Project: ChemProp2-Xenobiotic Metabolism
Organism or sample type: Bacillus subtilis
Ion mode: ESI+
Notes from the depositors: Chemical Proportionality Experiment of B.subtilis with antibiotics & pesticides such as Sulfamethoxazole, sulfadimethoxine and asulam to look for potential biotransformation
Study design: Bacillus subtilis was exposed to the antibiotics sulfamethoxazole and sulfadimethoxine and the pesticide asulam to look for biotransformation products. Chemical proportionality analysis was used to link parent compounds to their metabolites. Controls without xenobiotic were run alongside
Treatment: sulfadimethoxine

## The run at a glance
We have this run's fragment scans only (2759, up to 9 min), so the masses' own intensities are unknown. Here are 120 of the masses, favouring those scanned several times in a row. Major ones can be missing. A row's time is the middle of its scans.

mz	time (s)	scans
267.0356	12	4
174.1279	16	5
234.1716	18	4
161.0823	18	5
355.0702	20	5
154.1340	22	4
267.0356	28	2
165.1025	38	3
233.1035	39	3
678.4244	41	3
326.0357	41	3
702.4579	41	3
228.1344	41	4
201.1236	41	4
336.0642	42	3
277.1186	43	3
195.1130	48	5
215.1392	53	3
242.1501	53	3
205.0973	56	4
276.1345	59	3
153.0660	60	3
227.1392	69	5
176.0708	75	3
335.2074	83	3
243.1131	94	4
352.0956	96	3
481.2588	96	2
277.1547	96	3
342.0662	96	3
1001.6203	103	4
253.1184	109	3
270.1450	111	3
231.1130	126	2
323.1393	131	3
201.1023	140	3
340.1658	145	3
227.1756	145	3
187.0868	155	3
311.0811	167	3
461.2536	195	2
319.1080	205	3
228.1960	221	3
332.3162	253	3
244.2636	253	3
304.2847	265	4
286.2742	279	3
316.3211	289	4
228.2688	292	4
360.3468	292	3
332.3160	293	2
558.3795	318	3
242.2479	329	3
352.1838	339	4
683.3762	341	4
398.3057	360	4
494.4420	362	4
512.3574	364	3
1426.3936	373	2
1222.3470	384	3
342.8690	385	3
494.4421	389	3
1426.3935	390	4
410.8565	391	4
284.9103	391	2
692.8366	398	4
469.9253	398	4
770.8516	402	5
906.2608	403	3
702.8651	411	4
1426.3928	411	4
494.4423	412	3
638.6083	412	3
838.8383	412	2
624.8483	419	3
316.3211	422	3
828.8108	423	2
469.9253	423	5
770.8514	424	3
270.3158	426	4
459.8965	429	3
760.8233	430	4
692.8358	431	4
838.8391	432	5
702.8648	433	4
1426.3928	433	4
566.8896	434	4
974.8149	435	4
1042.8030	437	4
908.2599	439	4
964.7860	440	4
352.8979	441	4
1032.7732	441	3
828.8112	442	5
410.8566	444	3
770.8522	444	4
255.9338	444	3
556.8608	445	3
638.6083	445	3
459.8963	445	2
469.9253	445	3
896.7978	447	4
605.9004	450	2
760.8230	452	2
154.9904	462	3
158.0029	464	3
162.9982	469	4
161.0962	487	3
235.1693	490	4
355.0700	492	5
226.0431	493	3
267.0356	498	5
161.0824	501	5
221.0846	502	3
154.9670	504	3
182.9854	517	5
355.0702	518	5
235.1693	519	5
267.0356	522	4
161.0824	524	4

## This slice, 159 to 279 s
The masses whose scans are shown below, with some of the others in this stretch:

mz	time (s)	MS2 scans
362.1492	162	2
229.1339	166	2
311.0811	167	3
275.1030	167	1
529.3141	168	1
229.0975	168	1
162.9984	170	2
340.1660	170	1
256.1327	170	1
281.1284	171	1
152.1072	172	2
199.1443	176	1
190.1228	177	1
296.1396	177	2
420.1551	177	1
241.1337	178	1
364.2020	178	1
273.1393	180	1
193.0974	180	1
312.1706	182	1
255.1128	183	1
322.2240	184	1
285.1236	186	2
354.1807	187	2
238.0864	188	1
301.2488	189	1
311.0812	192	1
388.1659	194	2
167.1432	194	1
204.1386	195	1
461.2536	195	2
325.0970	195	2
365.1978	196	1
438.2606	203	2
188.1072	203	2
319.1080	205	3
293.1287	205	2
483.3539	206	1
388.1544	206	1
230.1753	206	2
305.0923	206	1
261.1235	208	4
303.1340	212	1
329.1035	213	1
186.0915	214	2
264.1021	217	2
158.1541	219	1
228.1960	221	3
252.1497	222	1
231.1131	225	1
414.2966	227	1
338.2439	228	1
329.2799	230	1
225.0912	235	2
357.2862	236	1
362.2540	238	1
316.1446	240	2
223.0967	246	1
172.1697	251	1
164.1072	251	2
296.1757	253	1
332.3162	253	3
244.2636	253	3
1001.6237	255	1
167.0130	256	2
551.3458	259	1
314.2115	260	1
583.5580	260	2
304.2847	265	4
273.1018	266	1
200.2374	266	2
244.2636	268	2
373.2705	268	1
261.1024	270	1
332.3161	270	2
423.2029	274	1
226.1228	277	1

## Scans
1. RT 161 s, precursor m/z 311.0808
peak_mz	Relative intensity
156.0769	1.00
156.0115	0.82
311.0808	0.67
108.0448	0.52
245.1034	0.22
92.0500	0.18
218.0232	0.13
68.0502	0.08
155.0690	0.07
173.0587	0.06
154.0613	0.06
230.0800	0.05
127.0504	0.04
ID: Sulfadimethoxine, C12H14N4O4S, [M+H]+, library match (level 2). SMILES COc1cc(NS(=O)(=O)c2ccc(N)cc2)nc(OC)n1 Could also be Sulfadoxine (COc1ncnc(NS(=O)(=O)c2ccc(N)cc2)c1OC). (Benzenoids > Benzene and substituted derivatives).
Peaks: 311.0808 = precursor; 245.1034 = C12H13N4O2+ (H2O2S lost); 218.0232 = C6H8N3O4S+ (C6H7N lost); 156.0769 = C6H10N3O2+; 156.0115 = C6H6NO2S+; 154.0613 = C6H8N3O2+; 127.0504 = C5H7N2O2+; 108.0448 = C6H6NO+; 92.0500 = C6H6N+; 68.0502 = C4H6N+

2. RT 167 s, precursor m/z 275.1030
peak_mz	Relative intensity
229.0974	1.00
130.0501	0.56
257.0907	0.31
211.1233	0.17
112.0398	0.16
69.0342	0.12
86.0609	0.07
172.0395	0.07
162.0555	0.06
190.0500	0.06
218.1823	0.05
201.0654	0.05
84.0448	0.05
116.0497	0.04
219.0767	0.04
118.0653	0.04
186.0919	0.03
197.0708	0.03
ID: Likely formula C14H14N2O4 ([M+H]+, ion C14H15N2O4+).
Peaks: 229.0974 = C13H13N2O2+ (CH2O2 lost); 201.0654 = C11H9N2O2+ (C3H6O2 lost); 190.0500 = C10H8NO3+ (C4H7NO lost); 172.0395 = C10H6NO2+; 162.0555 = C9H8NO2+; 130.0501 = C5H8NO3+; 116.0497 = C8H6N+; 112.0398 = C5H6NO2+; 86.0609 = C4H8NO+; 84.0448 = C4H6NO+; 69.0342 = C4H5O+

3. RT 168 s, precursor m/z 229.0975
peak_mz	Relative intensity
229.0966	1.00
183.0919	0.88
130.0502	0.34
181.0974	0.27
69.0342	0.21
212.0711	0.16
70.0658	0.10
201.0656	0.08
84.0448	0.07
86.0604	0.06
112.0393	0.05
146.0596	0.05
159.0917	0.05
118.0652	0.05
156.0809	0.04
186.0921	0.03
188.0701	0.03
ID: The ion is C13H13N2O2+.
Peaks: 229.0966 = precursor; 212.0711 = C13H10NO2+ (NH3 lost); 201.0656 = C11H9N2O2+ (C2H4 lost); 183.0919 = C12H11N2+ (CH2O2 lost); 159.0917 = C10H11N2+ (C3H2O2 lost); 156.0809 = C11H10N+ (C2H3NO2 lost); 146.0596 = C9H8NO+ (C4H5NO lost); 118.0652 = C8H8N+; 112.0393 = C5H6NO2+; 86.0604 = C4H8NO+; 84.0448 = C4H6NO+; 70.0658 = C4H8N+; 69.0342 = C4H5O+

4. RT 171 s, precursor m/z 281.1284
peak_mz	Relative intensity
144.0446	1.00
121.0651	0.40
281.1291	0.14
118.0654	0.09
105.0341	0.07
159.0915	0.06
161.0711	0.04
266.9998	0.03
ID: Likely formula C17H16N2O2 ([M+H]+, ion C17H17N2O2+). Likely class: Indoles and derivatives.
Chance of each structure for C17H16N2O2 [M+H]+: N-[2-(4-hydroxyphenyl)ethyl]-1H-indole-2-carboxamide, O=C(NCCc1ccc(O)cc1)c1cc2ccccc2[nH]1 0.42; N-[2-(4-hydroxyphenyl)ethyl]-1H-indole-3-carboxamide, O=C(NCCc1ccc(O)cc1)c1c[nH]c2ccccc12 0.04; other 0.54
Peaks: 281.1291 = precursor; 159.0915 = C10H11N2+; 144.0446 = C9H6NO+; 121.0651 = C8H9O+; 118.0654 = C8H8N+; 105.0341 = C7H5O+

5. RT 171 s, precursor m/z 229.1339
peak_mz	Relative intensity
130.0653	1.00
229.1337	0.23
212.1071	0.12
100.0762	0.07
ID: Likely formula C14H16N2O ([M+H]+, ion C14H17N2O+). Likely class: Indoles and derivatives.
Chance of each structure for C14H16N2O [M+H]+: 1-(azetidin-1-yl)-3-(1H-indol-3-yl)propan-1-one, O=C(CCc1c[nH]c2ccccc12)N1CCC1 0.09; N-cyclopropyl-3-(1H-indol-3-yl)propanamide, O=C(CCc1c[nH]c2ccccc12)NC1CC1 0.08; other 0.83
Peaks: 229.1337 = precursor; 212.1071 = C14H14NO+ (NH3 lost); 130.0653 = C9H8N+ (C5H9NO lost); 100.0762 = C5H10NO+

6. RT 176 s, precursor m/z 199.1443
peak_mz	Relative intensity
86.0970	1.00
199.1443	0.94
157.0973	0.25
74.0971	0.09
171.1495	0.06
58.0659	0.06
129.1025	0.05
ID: Likely formula C10H18N2O2 ([M+H]+, ion C10H19N2O2+).
Peaks: 199.1443 = precursor; 171.1495 = C9H19N2O+ (CO lost); 157.0973 = C7H13N2O2+ (C3H6 lost); 129.1025 = C6H13N2O+ (C4H6O lost); 86.0970 = C5H12N+; 74.0971 = C4H12N+; 58.0659 = C3H8N+

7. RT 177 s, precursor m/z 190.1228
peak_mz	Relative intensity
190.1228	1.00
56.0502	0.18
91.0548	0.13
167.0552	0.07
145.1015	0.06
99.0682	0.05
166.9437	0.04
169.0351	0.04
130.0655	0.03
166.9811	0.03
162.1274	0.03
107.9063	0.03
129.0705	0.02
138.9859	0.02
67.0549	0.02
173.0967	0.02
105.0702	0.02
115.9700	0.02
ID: The ion is C12H16NO+.
Peaks: 190.1228 = precursor; 173.0967 = C12H13O+ (NH3 lost); 162.1274 = C11H16N+ (CO lost); 145.1015 = C11H13+ (CH3NO lost); 130.0655 = C9H8N+ (C3H8O lost); 129.0705 = C10H9+ (C2H7NO lost); 105.0702 = C8H9+ (C4H7NO lost); 91.0548 = C7H7+ (C5H9NO lost); 67.0549 = C5H7+; 56.0502 = C3H6N+

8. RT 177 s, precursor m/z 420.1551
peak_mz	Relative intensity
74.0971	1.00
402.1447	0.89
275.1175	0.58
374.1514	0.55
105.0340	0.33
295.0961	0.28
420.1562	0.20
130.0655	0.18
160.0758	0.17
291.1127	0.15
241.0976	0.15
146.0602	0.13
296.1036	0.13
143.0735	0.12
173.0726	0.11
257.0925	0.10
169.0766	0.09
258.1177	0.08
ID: Neutral losses: H2O to 402.1447, C5H7NO3 to 291.1127. Low-mass fragments fit 169.0766 C11H9N2+, 160.0758 C10H10NO+, 130.0655 C9H8N+.

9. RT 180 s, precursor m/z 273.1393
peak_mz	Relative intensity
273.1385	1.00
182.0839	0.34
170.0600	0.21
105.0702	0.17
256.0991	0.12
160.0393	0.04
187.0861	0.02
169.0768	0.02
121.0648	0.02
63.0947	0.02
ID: Low-mass fragments fit 169.0768 C11H9N2+, 105.0702 C8H9+.

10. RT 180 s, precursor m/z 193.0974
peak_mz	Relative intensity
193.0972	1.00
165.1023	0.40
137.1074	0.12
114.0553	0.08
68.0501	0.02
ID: The ion is C10H13N2O2+.
Peaks: 193.0972 = precursor; 165.1023 = C9H13N2O+ (CO lost); 137.1074 = C8H13N2+ (C2O2 lost); 114.0553 = C5H8NO2+ (C5H5N lost); 68.0501 = C4H6N+

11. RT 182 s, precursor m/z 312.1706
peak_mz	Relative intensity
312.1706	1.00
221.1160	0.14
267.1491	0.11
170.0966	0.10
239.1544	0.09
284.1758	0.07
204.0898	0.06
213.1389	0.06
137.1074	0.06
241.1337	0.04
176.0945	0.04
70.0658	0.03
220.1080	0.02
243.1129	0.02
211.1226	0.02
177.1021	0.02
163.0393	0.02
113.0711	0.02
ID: The ion is C18H22N3O2+.
Peaks: 312.1706 = precursor; 284.1758 = C17H22N3O+ (CO lost); 267.1491 = C17H19N2O+ (CH3NO lost); 243.1129 = C14H15N2O2+ (C4H7N lost); 241.1337 = C15H17N2O+ (C3H5NO lost); 239.1544 = C16H19N2+ (C2H3NO2 lost); 221.1160 = C11H15N3O2+•; 220.1080 = C11H14N3O2+ (C7H8 lost); 213.1389 = C14H17N2+ (C4H5NO2 lost); 211.1226 = C14H15N2+; 204.0898 = C11H12N2O2+•; 177.1021 = C10H13N2O+; 176.0945 = C10H12N2O+•; 170.0966 = C12H12N+; 137.1074 = C8H13N2+; 113.0711 = C5H9N2O+; 70.0658 = C4H8N+

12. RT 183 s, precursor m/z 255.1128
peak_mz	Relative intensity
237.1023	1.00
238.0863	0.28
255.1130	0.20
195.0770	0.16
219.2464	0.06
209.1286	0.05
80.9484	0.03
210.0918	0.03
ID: The ion is C15H15N2O2+.
Chance of each structure for C15H14N2O2 [M+H]+: 2-(3-aminopropyl)benzo[de]isoquinoline-1,3-dione, NCCCN1C(=O)c2cccc3cccc(c23)C1=O 0.07; 3-[2-(1H-indol-3-yl)-2-oxoethylidene]piperidin-2-one, O=C1NCCCC1=CC(=O)c1c[nH]c2ccccc12 0.06; other 0.87
Peaks: 255.1130 = precursor; 238.0863 = C15H12NO2+ (NH3 lost); 237.1023 = C15H13N2O+ (H2O lost)

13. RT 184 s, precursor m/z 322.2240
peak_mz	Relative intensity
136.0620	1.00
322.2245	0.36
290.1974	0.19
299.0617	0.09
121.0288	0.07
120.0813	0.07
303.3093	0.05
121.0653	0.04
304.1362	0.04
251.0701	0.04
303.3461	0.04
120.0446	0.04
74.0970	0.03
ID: Ranked ion formulas (unconfirmed): C16H28N5O2+, score 0.44. Neutral losses: CH4O to 290.1974. Low-mass fragments fit 136.0620 C5H6N5+, 120.0813 C8H10N+.

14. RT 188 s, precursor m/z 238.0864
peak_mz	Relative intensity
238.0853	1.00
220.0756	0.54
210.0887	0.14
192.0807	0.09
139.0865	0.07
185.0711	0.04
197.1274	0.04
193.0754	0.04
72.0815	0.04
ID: Ion formula probably C15H12NO2+. Another ion of the same compound would help confirm this.
Peaks: 238.0853 = precursor; 220.0756 = C15H10NO+ (H2O lost); 192.0807 = C14H10N+ (CH2O2 lost)

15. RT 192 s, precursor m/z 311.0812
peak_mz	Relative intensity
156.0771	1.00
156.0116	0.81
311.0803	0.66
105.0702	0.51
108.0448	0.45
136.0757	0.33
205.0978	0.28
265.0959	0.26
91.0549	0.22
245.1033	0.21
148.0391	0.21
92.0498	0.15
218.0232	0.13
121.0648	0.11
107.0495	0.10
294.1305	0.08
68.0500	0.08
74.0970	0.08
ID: Tentatively Sulfadimethoxine, COc1cc(NS(=O)(=O)c2ccc(N)cc2)nc(OC)n1 or a related isomer (C12H14N4O4S, [M+H]+). Likely class: Benzene and substituted derivatives.
Chance of each structure for C12H14N4O4S [M+H]+: Sulfadimethoxine, COc1cc(NS(=O)(=O)c2ccc(N)cc2)nc(OC)n1 0.18; sulphamoprine, COc1cc(OC)nc(NS(=O)(=O)c2ccc(N)cc2)n1 0.09; Sulfadoxine, COc1ncnc(NS(=O)(=O)c2ccc(N)cc2)c1OC 0.04; other 0.69
Peaks: 311.0803 = precursor; 245.1033 = C12H13N4O2+ (H2O2S lost); 218.0232 = C6H8N3O4S+ (C6H7N lost); 205.0978 = C11H13N2O2+; 156.0771 = C6H10N3O2+; 156.0116 = C6H6NO2S+; 148.0391 = C8H6NO2+; 136.0757 = C8H10NO+; 121.0648 = C8H9O+; 108.0448 = C6H6NO+; 107.0495 = C7H7O+; 105.0702 = C8H9+; 92.0498 = C6H6N+; 91.0549 = C7H7+; 68.0500 = C4H6N+

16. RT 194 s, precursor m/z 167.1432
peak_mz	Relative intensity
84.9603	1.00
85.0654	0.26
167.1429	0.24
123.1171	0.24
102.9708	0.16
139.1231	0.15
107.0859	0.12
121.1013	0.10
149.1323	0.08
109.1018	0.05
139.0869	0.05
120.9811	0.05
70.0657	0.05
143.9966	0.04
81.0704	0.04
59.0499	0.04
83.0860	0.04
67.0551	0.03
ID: The ion is C11H19O+. Much of the strong signal is not assigned to this ion.

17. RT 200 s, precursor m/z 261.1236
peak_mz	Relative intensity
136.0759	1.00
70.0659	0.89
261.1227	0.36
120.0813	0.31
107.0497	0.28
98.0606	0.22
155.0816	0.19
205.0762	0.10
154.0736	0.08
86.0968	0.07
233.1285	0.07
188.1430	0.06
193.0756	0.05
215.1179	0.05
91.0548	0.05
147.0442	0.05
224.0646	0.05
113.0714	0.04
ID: Likely cyclo(tyrosyl-prolyl), O=C1NC(Cc2ccc(O)cc2)C(=O)N2CCCC12 or a close isomer (C14H16N2O3, [M+H]+). Likely class: Carboxylic acids and derivatives.
Peaks: 261.1227 = precursor; 233.1285 = C13H17N2O2+ (CO lost); 215.1179 = C13H15N2O+ (CH2O2 lost); 193.0756 = C13H9N2+; 155.0816 = C7H11N2O2+; 147.0442 = C9H7O2+; 136.0759 = C8H10NO+; 120.0813 = C8H10N+; 107.0497 = C7H7O+; 98.0606 = C5H8NO+; 91.0548 = C7H7+; 86.0968 = C5H12N+; 70.0659 = C4H8N+

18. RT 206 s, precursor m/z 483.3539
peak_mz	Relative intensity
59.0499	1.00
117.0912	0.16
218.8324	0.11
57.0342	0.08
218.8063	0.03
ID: Likely PPG (8), CC(O)COC(C)COC(C)COC(C)COC(C)COC(C)COC(C)COC(C)CO or a close isomer (C24H50O9, [M+H]+). Likely class: Organooxygen compounds.
Chance of each structure for C24H50O9 [M+H]+: PPG (8), CC(O)COC(C)COC(C)COC(C)COC(C)COC(C)COC(C)COC(C)CO 0.42; CC(O)COC(C)COC(C)COC(C)COCC(C)OCC(C)OCC(C)OCC(C)O 0.06; other 0.52
Peaks: 117.0912 = C6H13O2+; 59.0499 = C3H7O+; 57.0342 = C3H5O+

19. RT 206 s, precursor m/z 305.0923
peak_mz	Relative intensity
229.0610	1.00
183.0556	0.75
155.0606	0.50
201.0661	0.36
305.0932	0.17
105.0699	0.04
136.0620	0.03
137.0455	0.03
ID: Tentatively O=C(c1ccc(O)cc1)c1nccc2c1[nH]c1ccc(O)cc12 or a related isomer (C18H12N2O3, [M+H]+).
Chance of each structure for C18H12N2O3 [M+H]+: O=C(c1ccc(O)cc1)c1nccc2c1[nH]c1ccc(O)cc12 0.27; 1-(4-hydroxybenzoyl)-2,9-dihydropyrido[3,4-b]indol-7-one, O=C(c1ccc(O)cc1)c1[nH]ccc2c1[nH]c1cc(=O)ccc12 0.07; O=C(c1ccc(O)cc1)c1nc(O)cc2c1[nH]c1ccccc12 (in silico) 0.04; other 0.62
Peaks: 305.0932 = precursor; 229.0610 = C12H9N2O3+ (C6H4 lost); 201.0661 = C11H9N2O2+; 183.0556 = C11H7N2O+; 155.0606 = C10H7N2+

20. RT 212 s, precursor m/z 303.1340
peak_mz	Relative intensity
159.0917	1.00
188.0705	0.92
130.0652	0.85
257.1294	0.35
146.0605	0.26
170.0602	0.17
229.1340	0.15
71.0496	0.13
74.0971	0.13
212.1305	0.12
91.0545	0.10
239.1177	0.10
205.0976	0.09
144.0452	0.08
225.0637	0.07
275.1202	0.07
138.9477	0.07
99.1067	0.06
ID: Tentatively 3-(1H-indol-3-yl)-2-(5-oxopentanoylamino)propanoic acid, O=CCCCC(=O)NC(Cc1c[nH]c2ccccc12)C(=O)O or a related isomer (C16H18N2O4, [M+H]+). Likely class: Carboxylic acids and derivatives.
Peaks: 257.1294 = C15H17N2O2+ (CH2O2 lost); 239.1177 = C15H15N2O+ (CH2O2 + H2O lost); 229.1340 = C14H17N2O+ (C2H2O3 lost); 212.1305 = C14H16N2+•; 205.0976 = C11H13N2O2+ (C5H6O2 lost); 188.0705 = C11H10NO2+; 170.0602 = C11H8NO+; 159.0917 = C10H11N2+; 146.0605 = C9H8NO+; 144.0452 = C9H6NO+; 130.0652 = C9H8N+; 91.0545 = C7H7+; 74.0971 = C4H12N+; 71.0496 = C4H7O+

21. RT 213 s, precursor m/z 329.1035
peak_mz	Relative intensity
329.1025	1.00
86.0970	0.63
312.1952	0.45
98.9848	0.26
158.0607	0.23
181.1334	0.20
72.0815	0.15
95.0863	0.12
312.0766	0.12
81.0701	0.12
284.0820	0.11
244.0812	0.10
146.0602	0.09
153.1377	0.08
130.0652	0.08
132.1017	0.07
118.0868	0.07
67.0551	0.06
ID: Neutral losses: NH3 to 312.0766, CH3NO to 284.0820. Low-mass fragments fit 130.0652 C9H8N+, 118.0868 C5H12NO2+, 86.0970 C5H12N+, 81.0701 C6H9+.

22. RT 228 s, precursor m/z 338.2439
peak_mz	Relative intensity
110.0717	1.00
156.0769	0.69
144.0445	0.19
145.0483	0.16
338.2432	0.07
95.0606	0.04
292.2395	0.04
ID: Tentatively 2-(dodecanoylamino)-3-(1H-imidazol-5-yl)propanoic acid, CCCCCCCCCCCC(=O)NC(Cc1cnc[nH]1)C(=O)O or a related isomer (C18H31N3O3, [M+H]+). Likely class: Carboxylic acids and derivatives.
Peaks: 338.2432 = precursor; 156.0769 = C6H10N3O2+; 144.0445 = C9H6NO+; 110.0717 = C5H8N3+

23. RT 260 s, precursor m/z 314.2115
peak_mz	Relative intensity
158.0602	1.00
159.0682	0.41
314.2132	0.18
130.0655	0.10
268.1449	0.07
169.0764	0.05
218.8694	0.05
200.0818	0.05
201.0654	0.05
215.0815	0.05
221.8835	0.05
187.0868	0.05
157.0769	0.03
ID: Ion formula probably C20H28NO2+.
Peaks: 314.2132 = precursor; 159.0682 = C10H9NO+•; 158.0602 = C10H8NO+; 130.0655 = C9H8N+

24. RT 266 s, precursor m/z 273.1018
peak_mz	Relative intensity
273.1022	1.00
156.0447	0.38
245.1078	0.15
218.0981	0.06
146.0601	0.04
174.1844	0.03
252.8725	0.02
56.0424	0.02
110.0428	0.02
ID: Ranked ion formulas (unconfirmed): C18H13N2O+, score 0.19. Neutral losses: CO to 245.1078. Low-mass fragments fit 146.0601 C9H8NO+.

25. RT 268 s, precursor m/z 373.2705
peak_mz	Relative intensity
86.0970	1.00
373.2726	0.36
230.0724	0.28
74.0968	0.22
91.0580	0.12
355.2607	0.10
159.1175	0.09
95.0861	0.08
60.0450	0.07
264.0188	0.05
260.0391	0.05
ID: Ranked ion formulas (unconfirmed): C19H37N2O5+, score 0.86. Top candidate: [M+H]+ of C19H36N2O5. Assuming C19H37N2O5+: fragments: 355.2607 C19H35N2O4+, 159.1175 C12H15+, 95.0861 C7H11+, 86.0970 C5H12N+, 74.0968 C4H12N+, 60.0450 C2H6NO+. Neutral losses: H2O to 355.2607.

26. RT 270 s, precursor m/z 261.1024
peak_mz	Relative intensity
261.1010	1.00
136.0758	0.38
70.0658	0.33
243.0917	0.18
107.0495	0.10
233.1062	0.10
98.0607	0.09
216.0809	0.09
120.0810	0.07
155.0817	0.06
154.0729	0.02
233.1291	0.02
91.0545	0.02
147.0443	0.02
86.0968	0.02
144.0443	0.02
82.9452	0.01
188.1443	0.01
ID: Neutral losses: H2O to 243.0917, CH3NO to 216.0809. Low-mass fragments fit 155.0817 C7H11N2O2+, 136.0758 C8H10NO+, 120.0810 C8H10N+, 107.0495 C7H7O+, 98.0607 C5H8NO+, 91.0545 C7H7+.

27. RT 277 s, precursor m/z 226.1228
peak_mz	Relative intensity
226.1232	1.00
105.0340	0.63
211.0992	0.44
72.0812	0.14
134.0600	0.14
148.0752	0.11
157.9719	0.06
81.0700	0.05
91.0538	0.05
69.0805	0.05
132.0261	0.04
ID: [M+H]+ of C15H15NO; best candidate, uncertain: [4-(dimethylamino)phenyl]-phenylmethanone, CN(C)c1ccc(C(=O)c2ccccc2)cc1. Likely class: Benzene and substituted derivatives.
Chance of each structure for C15H15NO [M+H]+: [4-(dimethylamino)phenyl]-phenylmethanone, CN(C)c1ccc(C(=O)c2ccccc2)cc1 0.70; other 0.30
Peaks: 226.1232 = precursor; 211.0992 = C14H13NO+•; 148.0752 = C9H10NO+ (C6H6 lost); 134.0600 = C8H8NO+ (C7H8 lost); 105.0340 = C7H5O+; 91.0538 = C7H7+; 81.0700 = C6H9+; 72.0812 = C4H10N+

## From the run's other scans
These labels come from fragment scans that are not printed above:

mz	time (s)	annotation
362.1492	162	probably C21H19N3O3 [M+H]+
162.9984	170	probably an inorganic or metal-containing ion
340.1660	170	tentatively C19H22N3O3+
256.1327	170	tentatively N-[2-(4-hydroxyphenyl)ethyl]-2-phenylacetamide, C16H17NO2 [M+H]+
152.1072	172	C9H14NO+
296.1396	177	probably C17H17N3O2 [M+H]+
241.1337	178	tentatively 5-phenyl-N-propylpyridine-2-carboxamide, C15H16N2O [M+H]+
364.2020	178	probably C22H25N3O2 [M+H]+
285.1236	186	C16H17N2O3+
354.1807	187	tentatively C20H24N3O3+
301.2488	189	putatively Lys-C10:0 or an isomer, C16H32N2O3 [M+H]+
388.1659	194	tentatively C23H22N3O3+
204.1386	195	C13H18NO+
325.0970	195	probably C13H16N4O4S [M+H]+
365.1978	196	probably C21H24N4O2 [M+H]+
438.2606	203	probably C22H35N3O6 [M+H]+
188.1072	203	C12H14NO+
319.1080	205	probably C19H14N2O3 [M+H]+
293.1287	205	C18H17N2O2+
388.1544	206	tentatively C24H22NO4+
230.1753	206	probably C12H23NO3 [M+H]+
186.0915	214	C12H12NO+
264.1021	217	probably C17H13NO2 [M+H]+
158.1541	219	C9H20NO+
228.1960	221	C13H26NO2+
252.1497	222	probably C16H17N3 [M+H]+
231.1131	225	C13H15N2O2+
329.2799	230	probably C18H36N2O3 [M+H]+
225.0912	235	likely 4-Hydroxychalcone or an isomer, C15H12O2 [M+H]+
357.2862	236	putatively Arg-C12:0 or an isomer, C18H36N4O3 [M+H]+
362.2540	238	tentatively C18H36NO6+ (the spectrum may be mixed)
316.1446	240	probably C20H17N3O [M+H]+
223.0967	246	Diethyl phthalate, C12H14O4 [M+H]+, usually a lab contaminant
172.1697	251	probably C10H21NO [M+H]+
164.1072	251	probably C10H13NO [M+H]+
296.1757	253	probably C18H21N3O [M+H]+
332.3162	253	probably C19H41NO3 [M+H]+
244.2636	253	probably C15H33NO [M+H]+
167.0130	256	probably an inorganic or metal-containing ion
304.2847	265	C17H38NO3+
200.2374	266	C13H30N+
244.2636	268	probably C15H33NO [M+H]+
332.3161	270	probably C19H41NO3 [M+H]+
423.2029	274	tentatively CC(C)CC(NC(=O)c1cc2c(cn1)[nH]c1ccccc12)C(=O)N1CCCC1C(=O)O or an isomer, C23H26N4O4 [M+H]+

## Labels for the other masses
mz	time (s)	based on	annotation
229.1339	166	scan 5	probably C14H16N2O [M+H]+
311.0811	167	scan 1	putatively Sulfadimethoxine or an isomer, C12H14N4O4S [M+H]+, often an added standard
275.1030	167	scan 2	probably C14H14N2O4 [M+H]+
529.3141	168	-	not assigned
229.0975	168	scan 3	C13H13N2O2+
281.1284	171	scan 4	probably C17H16N2O2 [M+H]+
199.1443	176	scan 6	probably C10H18N2O2 [M+H]+
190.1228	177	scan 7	C12H16NO+
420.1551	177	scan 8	not assigned
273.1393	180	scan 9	not assigned
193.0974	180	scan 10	C10H13N2O2+
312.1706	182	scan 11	C18H22N3O2+
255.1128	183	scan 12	C15H15N2O2+
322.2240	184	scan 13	not assigned
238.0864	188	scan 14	tentatively C15H12NO2+
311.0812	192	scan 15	tentatively Sulfadimethoxine or an isomer, C12H14N4O4S [M+H]+, often an added standard
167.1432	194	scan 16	probably C11H19O+ (the spectrum may be mixed)
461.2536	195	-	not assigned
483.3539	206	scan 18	likely PPG (8) or an isomer, C24H50O9 [M+H]+, usually a lab contaminant
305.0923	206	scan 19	tentatively O=C(c1ccc(O)cc1)c1nccc2c1[nH]c1ccc(O)cc12 or an isomer, C18H12N2O3 [M+H]+
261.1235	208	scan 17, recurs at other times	likely cyclo(tyrosyl-prolyl) or an isomer, C14H16N2O3 [M+H]+ (perhaps background, or a peak's tail)
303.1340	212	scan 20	tentatively 3-(1H-indol-3-yl)-2-(5-oxopentanoylamino)propanoic acid or an isomer, C16H18N2O4 [M+H]+
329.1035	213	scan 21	not assigned
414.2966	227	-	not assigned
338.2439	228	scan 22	tentatively 2-(dodecanoylamino)-3-(1H-imidazol-5-yl)propanoic acid or an isomer, C18H31N3O3 [M+H]+
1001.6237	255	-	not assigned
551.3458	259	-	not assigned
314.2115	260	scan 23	tentatively C20H28NO2+
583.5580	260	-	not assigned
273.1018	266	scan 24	not assigned
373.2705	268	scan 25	not assigned
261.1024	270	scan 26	not assigned
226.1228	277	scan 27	tentatively [4-(dimethylamino)phenyl]-phenylmethanone, C15H15NO [M+H]+, usually a lab contaminant